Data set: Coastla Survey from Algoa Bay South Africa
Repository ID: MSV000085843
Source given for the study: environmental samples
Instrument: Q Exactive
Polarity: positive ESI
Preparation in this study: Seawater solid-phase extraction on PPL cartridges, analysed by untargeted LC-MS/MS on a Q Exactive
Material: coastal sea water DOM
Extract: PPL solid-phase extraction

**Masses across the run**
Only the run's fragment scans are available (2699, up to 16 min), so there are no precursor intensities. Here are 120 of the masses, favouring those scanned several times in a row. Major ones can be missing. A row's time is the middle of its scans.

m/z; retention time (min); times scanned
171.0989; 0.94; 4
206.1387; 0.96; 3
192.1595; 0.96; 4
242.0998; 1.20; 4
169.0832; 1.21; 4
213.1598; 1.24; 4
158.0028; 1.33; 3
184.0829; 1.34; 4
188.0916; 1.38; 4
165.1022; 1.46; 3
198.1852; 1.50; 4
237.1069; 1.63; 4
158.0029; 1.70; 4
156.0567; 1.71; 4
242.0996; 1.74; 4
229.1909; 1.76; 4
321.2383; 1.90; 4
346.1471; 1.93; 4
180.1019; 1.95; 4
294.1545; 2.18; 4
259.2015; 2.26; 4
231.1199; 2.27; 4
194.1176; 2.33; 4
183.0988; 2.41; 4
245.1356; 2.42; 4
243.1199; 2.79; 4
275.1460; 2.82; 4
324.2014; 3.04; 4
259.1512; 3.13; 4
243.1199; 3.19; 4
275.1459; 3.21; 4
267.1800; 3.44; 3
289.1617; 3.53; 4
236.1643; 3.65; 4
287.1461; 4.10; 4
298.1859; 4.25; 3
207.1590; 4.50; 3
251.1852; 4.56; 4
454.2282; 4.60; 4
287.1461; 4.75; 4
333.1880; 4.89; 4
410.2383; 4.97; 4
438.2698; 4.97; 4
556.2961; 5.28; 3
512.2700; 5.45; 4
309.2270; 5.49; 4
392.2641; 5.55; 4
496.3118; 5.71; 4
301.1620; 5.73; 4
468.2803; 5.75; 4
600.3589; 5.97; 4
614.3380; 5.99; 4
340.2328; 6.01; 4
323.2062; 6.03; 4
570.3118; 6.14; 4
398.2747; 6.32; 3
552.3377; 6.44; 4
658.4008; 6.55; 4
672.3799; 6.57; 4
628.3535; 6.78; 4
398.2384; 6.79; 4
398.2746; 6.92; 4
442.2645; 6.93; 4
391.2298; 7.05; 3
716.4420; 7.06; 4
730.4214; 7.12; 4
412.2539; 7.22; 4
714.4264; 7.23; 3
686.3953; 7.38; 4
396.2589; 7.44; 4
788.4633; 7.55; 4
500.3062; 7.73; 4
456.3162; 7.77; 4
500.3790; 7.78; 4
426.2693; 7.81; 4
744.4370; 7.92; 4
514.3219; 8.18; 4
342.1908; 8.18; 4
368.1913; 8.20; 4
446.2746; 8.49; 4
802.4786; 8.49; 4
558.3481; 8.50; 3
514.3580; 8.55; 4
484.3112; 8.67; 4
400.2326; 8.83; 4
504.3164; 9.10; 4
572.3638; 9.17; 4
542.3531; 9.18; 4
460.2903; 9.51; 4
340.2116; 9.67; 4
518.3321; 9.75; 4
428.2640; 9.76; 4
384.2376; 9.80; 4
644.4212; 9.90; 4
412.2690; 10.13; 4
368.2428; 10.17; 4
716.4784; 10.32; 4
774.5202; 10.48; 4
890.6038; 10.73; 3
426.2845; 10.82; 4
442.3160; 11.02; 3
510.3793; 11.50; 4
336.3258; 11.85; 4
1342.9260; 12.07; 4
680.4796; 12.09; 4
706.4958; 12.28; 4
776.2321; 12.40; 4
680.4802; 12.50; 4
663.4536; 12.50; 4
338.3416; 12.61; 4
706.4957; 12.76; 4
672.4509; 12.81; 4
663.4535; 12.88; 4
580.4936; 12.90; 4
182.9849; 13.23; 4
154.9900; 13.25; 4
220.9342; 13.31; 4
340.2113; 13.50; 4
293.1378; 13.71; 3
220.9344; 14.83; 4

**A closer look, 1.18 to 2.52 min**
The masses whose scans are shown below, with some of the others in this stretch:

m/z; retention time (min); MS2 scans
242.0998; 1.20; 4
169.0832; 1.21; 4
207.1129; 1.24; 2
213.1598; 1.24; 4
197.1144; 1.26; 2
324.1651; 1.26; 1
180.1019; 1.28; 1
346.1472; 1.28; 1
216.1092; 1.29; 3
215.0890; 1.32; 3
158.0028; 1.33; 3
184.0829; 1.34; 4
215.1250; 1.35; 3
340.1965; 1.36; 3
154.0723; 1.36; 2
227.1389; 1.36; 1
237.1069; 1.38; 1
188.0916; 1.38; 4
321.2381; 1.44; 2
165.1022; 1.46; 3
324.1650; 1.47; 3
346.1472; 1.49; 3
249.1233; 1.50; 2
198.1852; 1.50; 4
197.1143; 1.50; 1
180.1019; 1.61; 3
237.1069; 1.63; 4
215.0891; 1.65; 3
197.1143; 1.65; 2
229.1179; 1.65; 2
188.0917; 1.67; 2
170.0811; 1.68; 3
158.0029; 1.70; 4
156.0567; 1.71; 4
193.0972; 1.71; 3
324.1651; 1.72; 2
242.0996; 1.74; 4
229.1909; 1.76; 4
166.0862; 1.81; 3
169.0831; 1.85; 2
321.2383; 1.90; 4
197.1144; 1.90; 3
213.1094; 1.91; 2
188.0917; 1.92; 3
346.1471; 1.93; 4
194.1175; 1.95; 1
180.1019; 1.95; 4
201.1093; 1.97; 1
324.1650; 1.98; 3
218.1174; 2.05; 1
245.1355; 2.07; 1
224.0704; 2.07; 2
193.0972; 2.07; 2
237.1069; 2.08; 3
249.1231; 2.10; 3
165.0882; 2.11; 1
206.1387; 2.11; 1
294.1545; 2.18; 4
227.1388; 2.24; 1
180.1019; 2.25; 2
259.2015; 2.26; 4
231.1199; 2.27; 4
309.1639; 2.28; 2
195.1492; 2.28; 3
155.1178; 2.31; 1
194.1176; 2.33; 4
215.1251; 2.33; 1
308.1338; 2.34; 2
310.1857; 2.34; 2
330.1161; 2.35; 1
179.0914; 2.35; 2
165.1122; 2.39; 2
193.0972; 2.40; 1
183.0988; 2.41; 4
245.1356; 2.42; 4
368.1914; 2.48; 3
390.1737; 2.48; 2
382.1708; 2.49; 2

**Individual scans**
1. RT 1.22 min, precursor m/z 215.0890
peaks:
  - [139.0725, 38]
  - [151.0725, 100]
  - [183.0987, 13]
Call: Mass differences fit CH2O2 + H2O to 151.0725.

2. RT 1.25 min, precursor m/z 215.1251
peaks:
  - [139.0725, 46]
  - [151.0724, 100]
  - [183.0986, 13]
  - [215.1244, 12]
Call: [M+H]+ of C7H14N6O2; a weak lead is 2-N,4-N-bis(methoxymethyl)-1,3,5-triazine-2,4,6-triamine, COCNc1nc(N)nc(NCOC)n1 or something close to it. Estimated probability 0.50.
Annotated peaks:
- 183.0986 = C6H11N6O+ loss of CH4O
- 215.1244 = C7H15N6O2+ (precursor)

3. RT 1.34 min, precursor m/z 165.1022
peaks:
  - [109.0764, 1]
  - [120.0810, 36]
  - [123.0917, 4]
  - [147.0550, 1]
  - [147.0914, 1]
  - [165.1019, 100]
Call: Ion C9H13N2O+, likely [M+H]+ of C9H12N2O; structure open. Estimated probability 0.77.
Annotated peaks:
- 109.0764 = C6H9N2+ loss of C3H4O
- 120.0810 = C8H10N+ loss of CH3NO
- 123.0917 = C7H11N2+ loss of C2H2O
- 147.0914 = C9H11N2+ loss of H2O
- 165.1019 = C9H13N2O+ (precursor)
Possible structures for C9H12N2O [M+H]+ (probability):
- NC(=O)C(N)Cc1ccccc1 36%
- none of these 64%

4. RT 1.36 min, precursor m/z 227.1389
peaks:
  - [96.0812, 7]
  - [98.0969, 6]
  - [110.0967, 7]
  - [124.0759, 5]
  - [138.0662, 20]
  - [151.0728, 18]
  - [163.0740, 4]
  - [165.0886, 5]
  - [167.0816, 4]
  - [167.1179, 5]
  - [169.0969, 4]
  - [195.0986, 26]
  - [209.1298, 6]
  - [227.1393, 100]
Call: Best ion formula, uncertain: C11H19N2O3+.

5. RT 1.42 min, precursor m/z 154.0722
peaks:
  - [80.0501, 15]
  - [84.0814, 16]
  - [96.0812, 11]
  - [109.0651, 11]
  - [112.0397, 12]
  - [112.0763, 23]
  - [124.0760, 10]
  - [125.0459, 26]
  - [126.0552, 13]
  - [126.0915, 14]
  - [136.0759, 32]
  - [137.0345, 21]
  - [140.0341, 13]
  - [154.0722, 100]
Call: Best ion formula, uncertain: C5H8N5O+. May be an in-source fragment.

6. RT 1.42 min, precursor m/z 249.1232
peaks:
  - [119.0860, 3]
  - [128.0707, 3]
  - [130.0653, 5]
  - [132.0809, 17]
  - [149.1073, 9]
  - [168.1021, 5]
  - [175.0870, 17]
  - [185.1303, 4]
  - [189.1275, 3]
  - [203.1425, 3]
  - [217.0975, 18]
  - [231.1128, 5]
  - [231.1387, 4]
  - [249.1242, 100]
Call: Ion C13H17N2O3+, likely [M+H]+ of C13H16N2O3; structure open. Estimated probability 0.93.
Annotated peaks:
- 119.0860 = C9H11+
- 128.0707 = C6H10NO2+
- 130.0653 = C9H8N+
- 132.0809 = C9H10N+
- 149.1073 = C9H13N2+
- 168.1021 = C9H14NO2+ loss of C4H3NO
- 175.0870 = C10H11N2O+ loss of C3H6O2
- 217.0975 = C12H13N2O2+ loss of CH4O
- 231.1128 = C13H15N2O2+ loss of H2O
- 249.1242 = C13H17N2O3+ (precursor)

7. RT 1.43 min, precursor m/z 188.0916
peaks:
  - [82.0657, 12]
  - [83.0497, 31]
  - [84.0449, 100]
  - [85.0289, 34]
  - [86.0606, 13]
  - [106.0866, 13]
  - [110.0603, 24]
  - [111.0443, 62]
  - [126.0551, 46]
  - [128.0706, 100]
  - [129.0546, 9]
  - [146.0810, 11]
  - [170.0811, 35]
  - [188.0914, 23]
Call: Ion formula C8H14NO4+; adduct and structure open. May be an in-source fragment. Estimated probability 1.00.
Annotated peaks:
- 82.0657 = C5H8N+
- 83.0497 = C5H7O+
- 84.0449 = C4H6NO+
- 85.0289 = C4H5O2+
- 86.0606 = C4H8NO+
- 106.0866 = C4H12NO2+ loss of C4H2O2
- 110.0603 = C6H8NO+ loss of C2H6O3
- 111.0443 = C6H7O2+ loss of C2H7NO2
- 126.0551 = C6H8NO2+ loss of C2H6O2
- 128.0706 = C6H10NO2+ loss of C2H4O2
- 129.0546 = C6H9O3+ loss of C2H5NO
- 146.0810 = C6H12NO3+ loss of C2H2O
- 170.0811 = C8H12NO3+ loss of H2O
- 188.0914 = C8H14NO4+ (precursor)

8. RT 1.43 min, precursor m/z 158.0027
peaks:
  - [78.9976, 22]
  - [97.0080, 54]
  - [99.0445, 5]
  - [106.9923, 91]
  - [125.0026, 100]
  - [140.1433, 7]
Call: Unknown.

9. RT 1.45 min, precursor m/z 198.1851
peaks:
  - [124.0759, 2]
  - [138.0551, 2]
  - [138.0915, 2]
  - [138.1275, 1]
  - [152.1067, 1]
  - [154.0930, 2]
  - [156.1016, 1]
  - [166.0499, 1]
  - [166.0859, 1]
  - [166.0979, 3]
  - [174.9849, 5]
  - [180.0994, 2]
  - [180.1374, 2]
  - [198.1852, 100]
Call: Best ion formula, uncertain: C12H24NO+. The call may need more than this one scan.

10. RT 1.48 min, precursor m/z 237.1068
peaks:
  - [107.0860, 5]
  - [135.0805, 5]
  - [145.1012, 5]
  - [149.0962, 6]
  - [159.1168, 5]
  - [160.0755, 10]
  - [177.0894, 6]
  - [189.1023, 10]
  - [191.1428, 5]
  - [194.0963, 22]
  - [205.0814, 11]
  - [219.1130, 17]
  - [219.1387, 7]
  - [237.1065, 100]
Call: Ion formula C7H14N6NaO2+; adduct and structure open. Another ion of the same compound would help confirm this.

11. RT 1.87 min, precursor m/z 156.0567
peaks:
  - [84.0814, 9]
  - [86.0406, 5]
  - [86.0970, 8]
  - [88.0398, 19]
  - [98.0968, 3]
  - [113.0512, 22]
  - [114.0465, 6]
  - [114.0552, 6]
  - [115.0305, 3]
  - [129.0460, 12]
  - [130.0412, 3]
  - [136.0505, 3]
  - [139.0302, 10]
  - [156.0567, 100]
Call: Best ion formula, uncertain: C6H7FN3O+. Estimated probability 0.67.
Annotated peaks:
- 86.0406 = C4H5FN+ loss of C2H2N2O
- 113.0512 = C5H6FN2+ loss of HNCO
- 114.0465 = C4H5FN3+ loss of C2H2O
- 115.0305 = C4H4FN2O+ loss of C2H3N
- 129.0460 = C5H6FN2O+ loss of HCN
- 130.0412 = C4H5FN3O+ loss of C2H2
- 136.0505 = C6H6N3O+ loss of HF
- 139.0302 = C6H4FN2O+ loss of NH3
- 156.0567 = C6H7FN3O+ (precursor)

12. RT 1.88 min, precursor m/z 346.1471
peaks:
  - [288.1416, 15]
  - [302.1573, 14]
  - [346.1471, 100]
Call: Ion C13H25NNaO8+, likely [M+Na]+ of C13H25NO8; structure open. Another ion of the same compound would help confirm this. Estimated probability 0.72.
Annotated peaks:
- 288.1416 = C11H23NNaO6+ loss of C2H2O2
- 302.1573 = C12H25NNaO6+ loss of CO2
- 346.1471 = C13H25NNaO8+ (precursor)

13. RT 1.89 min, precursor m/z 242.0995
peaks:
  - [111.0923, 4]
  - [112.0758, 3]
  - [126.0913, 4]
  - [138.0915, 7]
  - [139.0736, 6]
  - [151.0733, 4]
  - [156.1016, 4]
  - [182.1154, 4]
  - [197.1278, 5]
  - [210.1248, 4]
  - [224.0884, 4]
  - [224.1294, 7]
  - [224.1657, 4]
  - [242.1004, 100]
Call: Best ion formula, uncertain: C9H17NNaO5+. Estimated probability 0.69.
Annotated peaks:
- 112.0758 = C6H10NO+
- 126.0913 = C7H12NO+
- 138.0915 = C8H12NO+
- 139.0736 = C6H12NaO2+
- 151.0733 = C7H12NaO2+ loss of C2H5NO3
- 156.1016 = C8H14NO2+ loss of CH3NaO3
- 242.1004 = C9H17NNaO5+ (precursor)

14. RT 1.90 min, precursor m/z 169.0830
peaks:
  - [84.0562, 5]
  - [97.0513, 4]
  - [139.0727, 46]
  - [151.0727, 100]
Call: Best ion formula, uncertain: C5H9N6O+. Estimated probability 0.65.
Annotated peaks:
- 84.0562 = C3H6N3+ loss of C2H3N3O

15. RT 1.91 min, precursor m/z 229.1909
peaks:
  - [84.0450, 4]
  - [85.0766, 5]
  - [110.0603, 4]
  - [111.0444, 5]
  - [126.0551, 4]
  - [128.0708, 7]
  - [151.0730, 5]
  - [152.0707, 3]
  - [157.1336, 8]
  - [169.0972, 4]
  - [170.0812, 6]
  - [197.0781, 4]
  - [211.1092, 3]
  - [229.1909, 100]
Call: Best ion formula, uncertain: C12H25N2O2+. Estimated probability 0.52.
Annotated peaks:
- 84.0450 = C4H6NO+
- 85.0766 = C4H9N2+
- 110.0603 = C6H8NO+
- 111.0444 = C6H7O2+
- 128.0708 = C6H10NO2+
- 157.1336 = C8H17N2O+ loss of C4H8O
- 229.1909 = C12H25N2O2+ (precursor)

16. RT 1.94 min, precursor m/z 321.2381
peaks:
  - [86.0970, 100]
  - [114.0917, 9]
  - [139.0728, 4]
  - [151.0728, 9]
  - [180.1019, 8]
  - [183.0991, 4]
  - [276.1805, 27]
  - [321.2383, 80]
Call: Best ion formula, uncertain: C15H33N2O5+. Estimated probability 0.74.
Annotated peaks:
- 86.0970 = C5H12N+
- 114.0917 = C6H12NO+
- 276.1805 = C13H26NO5+ loss of C2H7N
- 321.2383 = C15H33N2O5+ (precursor)

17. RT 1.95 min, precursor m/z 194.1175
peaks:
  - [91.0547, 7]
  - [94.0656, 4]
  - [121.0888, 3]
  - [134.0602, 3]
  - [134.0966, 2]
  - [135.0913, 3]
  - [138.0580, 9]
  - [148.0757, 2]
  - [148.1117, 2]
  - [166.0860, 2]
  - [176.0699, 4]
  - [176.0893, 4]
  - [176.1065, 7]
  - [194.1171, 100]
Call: Ion formula C11H16NO2+; adduct and structure open. Estimated probability 0.99.
Annotated peaks:
- 91.0547 = C7H7+
- 94.0656 = C6H8N+
- 121.0888 = C8H11N+•
- 134.0602 = C8H8NO+ loss of C3H8O
- 134.0966 = C9H12N+ loss of C2H4O2
- 148.0757 = C9H10NO+ loss of C2H6O
- 148.1117 = C10H14N+ loss of CH2O2
- 166.0860 = C9H12NO2+ loss of C2H4
- 176.1065 = C11H14NO+ loss of H2O
- 194.1171 = C11H16NO2+ (precursor)

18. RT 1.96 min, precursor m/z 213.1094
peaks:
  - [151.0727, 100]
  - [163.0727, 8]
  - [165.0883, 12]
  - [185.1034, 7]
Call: Unknown.

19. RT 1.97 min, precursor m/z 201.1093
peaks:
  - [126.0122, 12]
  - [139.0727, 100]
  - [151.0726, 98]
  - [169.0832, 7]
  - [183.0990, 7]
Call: Best ion formula, uncertain: C6H13N6O2+. Estimated probability 0.82.
Annotated peaks:
- 183.0990 = C6H11N6O+ loss of H2O
Possible structures for C6H12N6O2 [M+H]+ (probability):
- COCNc1nc(N)nc(NCO)n1 41%
- none of these 59%

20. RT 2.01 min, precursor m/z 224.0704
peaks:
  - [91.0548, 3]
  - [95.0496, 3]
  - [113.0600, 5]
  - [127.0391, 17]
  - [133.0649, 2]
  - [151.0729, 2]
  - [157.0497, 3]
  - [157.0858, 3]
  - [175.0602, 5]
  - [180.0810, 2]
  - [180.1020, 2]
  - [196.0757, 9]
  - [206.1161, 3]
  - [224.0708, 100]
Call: Mass differences fit CO to 196.0757. Small ions: 113.0600 C6H9O2+, 95.0496 C6H7O+, 91.0548 C7H7+. Commonly read as 91.0548 (benzyl or tropylium), though other structures fit.

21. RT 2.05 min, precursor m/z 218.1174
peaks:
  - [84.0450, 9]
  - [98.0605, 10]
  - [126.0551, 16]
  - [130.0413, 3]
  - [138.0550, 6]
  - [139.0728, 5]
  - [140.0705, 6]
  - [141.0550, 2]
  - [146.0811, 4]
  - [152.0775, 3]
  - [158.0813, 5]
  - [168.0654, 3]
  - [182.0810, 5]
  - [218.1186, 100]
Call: Ion C13H16NO2+, likely [M+H]+ of C13H15NO2; structure open. Estimated probability 0.78.
Annotated peaks:
- 84.0450 = C4H6NO+
- 98.0605 = C5H8NO+
- 126.0551 = C6H8NO2+ loss of C7H8
- 130.0413 = C9H6O+•
- 138.0550 = C7H8NO2+ loss of C6H8
- 140.0705 = C7H10NO2+ loss of C6H6
- 218.1186 = C13H16NO2+ (precursor)

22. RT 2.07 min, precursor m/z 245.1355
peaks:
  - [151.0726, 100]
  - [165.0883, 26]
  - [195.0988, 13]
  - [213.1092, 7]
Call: Best ion formula, uncertain: C8H17N6O3+. This scan alone may not settle the call. Estimated probability 0.69.
Annotated peaks:
- 165.0883 = C6H9N6+
- 195.0988 = C7H11N6O+
- 213.1092 = C7H13N6O2+ loss of CH4O
Possible structures for C8H16N6O3 [M+H]+ (probability):
- COCNc1nc(NCO)nc(NCOC)n1 25%
- COCN(COC)c1nc(N)nc(NCO)n1 11%
- none of these 64%

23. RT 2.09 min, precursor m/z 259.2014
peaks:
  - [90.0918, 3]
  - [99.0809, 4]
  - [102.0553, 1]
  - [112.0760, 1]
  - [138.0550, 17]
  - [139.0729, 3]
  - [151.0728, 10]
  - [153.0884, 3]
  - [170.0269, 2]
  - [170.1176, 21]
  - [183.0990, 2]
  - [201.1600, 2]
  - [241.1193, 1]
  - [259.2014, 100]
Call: Best ion formula, uncertain: C13H27N2O3+. The call may need more than this one scan. Estimated probability 0.57.
Annotated peaks:
- 90.0918 = C4H12NO+
- 99.0809 = C6H11O+
- 102.0553 = C4H8NO2+
- 112.0760 = C6H10NO+
- 138.0550 = C7H8NO2+
- 170.1176 = C9H16NO2+ loss of C4H11NO
- 201.1600 = C10H21N2O2+ loss of C3H6O
- 259.2014 = C13H27N2O3+ (precursor)

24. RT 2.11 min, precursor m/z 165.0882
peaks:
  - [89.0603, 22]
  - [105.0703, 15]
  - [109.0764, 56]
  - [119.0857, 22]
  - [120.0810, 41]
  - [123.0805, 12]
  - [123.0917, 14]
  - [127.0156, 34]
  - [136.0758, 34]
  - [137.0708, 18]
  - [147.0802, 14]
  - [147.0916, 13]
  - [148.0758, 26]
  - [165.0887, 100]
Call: Small ions: 137.0708 C7H9N2O+, 136.0758 C8H10NO+, 123.0917 C7H11N2+, 123.0805 C8H11O+, 120.0810 C8H10N+, 109.0764 C6H9N2+, 89.0603 C4H9O2+. Commonly read as 136.0758 (tyrosine immonium), 120.0810 (phenylalanine immonium), 89.0603 (polyethylene glycol unit), though other structures fit.

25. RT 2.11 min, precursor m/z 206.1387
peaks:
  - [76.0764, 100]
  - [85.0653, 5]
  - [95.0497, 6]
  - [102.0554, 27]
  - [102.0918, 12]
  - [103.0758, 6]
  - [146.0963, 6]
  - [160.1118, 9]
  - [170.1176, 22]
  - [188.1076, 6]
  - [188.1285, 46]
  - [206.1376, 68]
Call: Likely Dexpanthenol, CC(C)(CO)C(O)C(=O)NCCCO (C9H19NO4, [M+H]+). Estimated probability 0.81. Likely class: Fatty Acyls.
Annotated peaks:
- 76.0764 = C3H10NO+
- 85.0653 = C5H9O+
- 95.0497 = C6H7O+
- 102.0554 = C4H8NO2+ from *C(=O)NCCCO
- 102.0918 = C5H12NO+
- 103.0758 = C5H11O2+ from *C(O)C(C)(C)CO
- 170.1176 = C9H16NO2+ loss of 2 H2O
- 188.1285 = C9H18NO3+ loss of H2O
- 206.1376 = C9H20NO4+ (precursor)
Possible structures for C9H19NO4 [M+H]+ (probability):
- Dexpanthenol, CC(C)(CO)C(O)C(=O)NCCCO 81%
- none of these 19%

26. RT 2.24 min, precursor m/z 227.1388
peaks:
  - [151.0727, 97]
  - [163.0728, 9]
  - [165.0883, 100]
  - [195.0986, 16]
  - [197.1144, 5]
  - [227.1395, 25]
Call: Ion formula C11H19N2O3+; adduct and structure open. Another ion of the same compound would help confirm this. Some main peaks are unassigned, so the spectrum may be mixed.

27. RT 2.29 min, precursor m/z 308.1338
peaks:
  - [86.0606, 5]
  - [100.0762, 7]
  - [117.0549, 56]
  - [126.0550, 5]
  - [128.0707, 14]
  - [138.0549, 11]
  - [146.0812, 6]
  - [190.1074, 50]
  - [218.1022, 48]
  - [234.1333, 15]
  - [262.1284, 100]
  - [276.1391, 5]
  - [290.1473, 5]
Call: Ion formula C12H22NO8+; adduct and structure open. Estimated probability 0.99. Likely class: Carboxylic acids and derivatives.
Annotated peaks:
- 86.0606 = C4H8NO+
- 100.0762 = C5H10NO+
- 117.0549 = C5H9O3+
- 126.0550 = C6H8NO2+
- 128.0707 = C6H10NO2+
- 138.0549 = C7H8NO2+
- 146.0812 = C6H12NO3+
- 190.1074 = C8H16NO4+
- 218.1022 = C9H16NO5+ loss of C3H6O3
- 234.1333 = C10H20NO5+ loss of C2H2O3
- 262.1284 = C11H20NO6+ loss of CH2O2

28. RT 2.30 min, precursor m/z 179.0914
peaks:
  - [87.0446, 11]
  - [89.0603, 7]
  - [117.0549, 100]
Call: Ion C7H15O5+, likely [M+H]+ of C7H14O5; structure open. Estimated probability 1.00.
Annotated peaks:
- 87.0446 = C4H7O2+ loss of C3H8O3
- 89.0603 = C4H9O2+ loss of C3H6O3
- 117.0549 = C5H9O3+ loss of C2H6O2
Possible structures for C7H14O5 [M+H]+ (probability):
- 2-(2-hydroxyethoxy)ethyl 2-methoxyacetate, COCC(=O)OCCOCCO 17%
- none of these 83%

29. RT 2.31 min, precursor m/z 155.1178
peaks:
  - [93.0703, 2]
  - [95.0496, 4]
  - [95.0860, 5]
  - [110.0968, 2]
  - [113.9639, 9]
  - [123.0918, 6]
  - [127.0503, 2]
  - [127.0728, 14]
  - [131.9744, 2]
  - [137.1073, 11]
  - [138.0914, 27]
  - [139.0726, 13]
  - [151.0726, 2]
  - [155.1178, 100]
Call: Best ion formula, uncertain: C8H15N2O+. Estimated probability 0.81.
Annotated peaks:
- 93.0703 = C7H9+ loss of CH6N2O
- 95.0496 = C6H7O+ loss of C2H8N2
- 95.0860 = C7H11+ loss of CH4N2O
- 110.0968 = C7H12N+ loss of CH3NO
- 123.0918 = C7H11N2+ loss of CH4O
- 137.1073 = C8H13N2+ loss of H2O
- 138.0914 = C8H12NO+ loss of NH3
- 155.1178 = C8H15N2O+ (precursor)

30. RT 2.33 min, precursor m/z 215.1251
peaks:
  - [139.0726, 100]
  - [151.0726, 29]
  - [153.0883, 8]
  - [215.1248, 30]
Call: [M+H]+ of C7H14N6O2; a weak lead is 2-N,4-N-bis(methoxymethyl)-1,3,5-triazine-2,4,6-triamine, COCNc1nc(N)nc(NCOC)n1 or something close to it. Estimated probability 0.51.

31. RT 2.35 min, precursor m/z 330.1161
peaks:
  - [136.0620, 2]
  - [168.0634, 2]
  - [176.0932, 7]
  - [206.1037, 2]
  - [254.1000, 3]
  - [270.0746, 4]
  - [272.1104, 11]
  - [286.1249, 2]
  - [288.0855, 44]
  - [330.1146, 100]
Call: Ion formula C12H21NNaO8+; adduct and structure open. Another ion of the same compound would help confirm this.

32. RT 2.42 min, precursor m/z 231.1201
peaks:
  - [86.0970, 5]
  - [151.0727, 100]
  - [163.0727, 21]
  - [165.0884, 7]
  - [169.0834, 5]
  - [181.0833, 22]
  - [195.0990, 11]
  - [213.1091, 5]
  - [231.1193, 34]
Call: Ion C9H20NaO5+, likely [M+Na]+ of C9H20O5; structure open. Another ion of the same compound would help confirm this. Estimated probability 0.92.
Annotated peaks:
- 169.0834 = C7H14NaO3+ loss of C2H6O2
- 231.1193 = C9H20NaO5+ (precursor)

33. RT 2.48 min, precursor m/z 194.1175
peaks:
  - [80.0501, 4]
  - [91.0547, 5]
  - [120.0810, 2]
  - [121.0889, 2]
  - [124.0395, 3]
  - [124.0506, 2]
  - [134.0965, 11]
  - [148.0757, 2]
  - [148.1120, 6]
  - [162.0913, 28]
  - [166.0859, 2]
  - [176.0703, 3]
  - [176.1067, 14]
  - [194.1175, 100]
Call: Ion C11H16NO2+, likely [M+H]+ of C11H15NO2; structure open. Estimated probability 0.87.
Annotated peaks:
- 80.0501 = C5H6N+
- 91.0547 = C7H7+
- 120.0810 = C8H10N+ loss of C3H6O2
- 124.0395 = C6H6NO2+ loss of C5H10
- 134.0965 = C9H12N+ loss of C2H4O2
- 148.0757 = C9H10NO+ loss of C2H6O
- 148.1120 = C10H14N+ loss of CH2O2
- 162.0913 = C10H12NO+ loss of CH4O
- 166.0859 = C9H12NO2+ loss of C2H4
- 176.1067 = C11H14NO+ loss of H2O
- 194.1175 = C11H16NO2+ (precursor)

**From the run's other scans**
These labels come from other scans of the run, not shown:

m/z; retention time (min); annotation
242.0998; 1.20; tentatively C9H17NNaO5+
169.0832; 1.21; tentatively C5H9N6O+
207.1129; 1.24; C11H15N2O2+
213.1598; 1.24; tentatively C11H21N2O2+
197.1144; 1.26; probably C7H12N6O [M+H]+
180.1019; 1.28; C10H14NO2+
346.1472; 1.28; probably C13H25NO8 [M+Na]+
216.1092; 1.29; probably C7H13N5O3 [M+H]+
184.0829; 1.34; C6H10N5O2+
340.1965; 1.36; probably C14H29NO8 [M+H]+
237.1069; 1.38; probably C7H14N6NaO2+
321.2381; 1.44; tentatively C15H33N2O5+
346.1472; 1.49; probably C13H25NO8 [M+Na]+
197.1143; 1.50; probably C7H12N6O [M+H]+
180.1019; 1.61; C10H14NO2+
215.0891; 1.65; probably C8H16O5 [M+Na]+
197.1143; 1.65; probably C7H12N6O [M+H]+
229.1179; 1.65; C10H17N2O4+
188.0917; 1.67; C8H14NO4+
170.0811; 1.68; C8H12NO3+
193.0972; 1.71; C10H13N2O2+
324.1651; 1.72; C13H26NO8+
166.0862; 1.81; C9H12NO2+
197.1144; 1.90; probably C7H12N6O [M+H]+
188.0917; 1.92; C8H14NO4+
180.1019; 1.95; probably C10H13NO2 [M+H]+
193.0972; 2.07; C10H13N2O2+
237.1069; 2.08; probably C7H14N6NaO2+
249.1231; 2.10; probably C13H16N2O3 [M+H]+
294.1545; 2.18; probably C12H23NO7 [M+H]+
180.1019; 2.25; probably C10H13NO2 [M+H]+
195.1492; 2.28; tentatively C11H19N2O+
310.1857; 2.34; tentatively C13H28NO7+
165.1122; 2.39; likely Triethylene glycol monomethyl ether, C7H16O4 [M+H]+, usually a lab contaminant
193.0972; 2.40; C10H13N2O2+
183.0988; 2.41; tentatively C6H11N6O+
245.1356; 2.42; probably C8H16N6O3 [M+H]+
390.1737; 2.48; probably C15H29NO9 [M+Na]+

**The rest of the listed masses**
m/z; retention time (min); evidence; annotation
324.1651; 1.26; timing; probably [M+H]+ of the molecule that gives 346.1472 (C13H25NO8)
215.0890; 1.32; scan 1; no label
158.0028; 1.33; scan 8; no label
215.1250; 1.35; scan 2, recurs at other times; tentatively 2-N,4-N-bis(methoxymethyl)-1,3,5-triazine-2,4,6-triamine or an isomer, C7H14N6O2 [M+H]+, usually a lab contaminant (perhaps background, or a peak's tail)
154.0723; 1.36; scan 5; tentatively C5H8N5O+
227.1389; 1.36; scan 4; tentatively C11H19N2O3+
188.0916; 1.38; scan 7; C8H14NO4+
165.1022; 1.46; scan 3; probably C9H12N2O [M+H]+
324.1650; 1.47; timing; probably [M+H]+ of the molecule that gives 346.1472 (C13H25NO8)
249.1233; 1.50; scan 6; probably C13H16N2O3 [M+H]+
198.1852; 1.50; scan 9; tentatively C12H24NO+
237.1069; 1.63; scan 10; probably C7H14N6NaO2+
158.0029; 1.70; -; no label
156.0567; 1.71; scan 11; tentatively C6H7FN3O+
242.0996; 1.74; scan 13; tentatively C9H17NNaO5+
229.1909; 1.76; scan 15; tentatively C12H25N2O2+
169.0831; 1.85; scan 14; tentatively C5H9N6O+
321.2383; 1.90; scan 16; tentatively C15H33N2O5+
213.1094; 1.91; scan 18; no label
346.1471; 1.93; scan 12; probably C13H25NO8 [M+Na]+
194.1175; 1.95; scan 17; C11H16NO2+
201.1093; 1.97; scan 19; tentatively C6H13N6O2+
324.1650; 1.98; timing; probably [M+H]+ of the molecule that gives 346.1471 (C13H25NO8)
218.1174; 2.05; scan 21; probably C13H15NO2 [M+H]+
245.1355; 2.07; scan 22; tentatively C8H17N6O3+
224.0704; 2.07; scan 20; no label
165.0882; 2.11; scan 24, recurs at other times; no label (perhaps background, or a peak's tail)
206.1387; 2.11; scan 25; likely Dexpanthenol, C9H19NO4 [M+H]+
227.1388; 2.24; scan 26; probably C11H19N2O3+ (the spectrum may be mixed)
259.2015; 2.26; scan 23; tentatively C13H27N2O3+
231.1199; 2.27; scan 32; probably C9H20O5 [M+Na]+
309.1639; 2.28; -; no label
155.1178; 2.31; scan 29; tentatively C8H15N2O+
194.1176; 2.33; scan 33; probably C11H15NO2 [M+H]+
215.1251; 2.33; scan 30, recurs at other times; tentatively 2-N,4-N-bis(methoxymethyl)-1,3,5-triazine-2,4,6-triamine or an isomer, C7H14N6O2 [M+H]+, usually a lab contaminant (perhaps background, or a peak's tail)
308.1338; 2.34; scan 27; C12H22NO8+, in a PEG-type series, so probably a contaminant
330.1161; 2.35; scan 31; probably C12H21NNaO8+
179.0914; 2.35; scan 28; probably C7H14O5 [M+H]+
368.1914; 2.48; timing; probably [M+H]+ of the molecule that gives 390.1737 (C15H29NO9)
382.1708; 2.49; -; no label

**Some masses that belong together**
- At 1.28 min, 2 masses probably come from one molecule, C13H25NO8: 346.1472 [M+Na]+ and 324.1651 [M+H]+.
- At 1.49 min, 2 masses probably come from one molecule, C13H25NO8: 346.1472 [M+Na]+ and 324.1650 [M+H]+.
- At 1.93 min, 2 masses probably come from one molecule, C13H25NO8: 346.1471 [M+Na]+ and 324.1650 [M+H]+.
- At 2.48 min, 2 masses probably come from one molecule, C15H29NO9: 390.1737 [M+Na]+ and 368.1914 [M+H]+.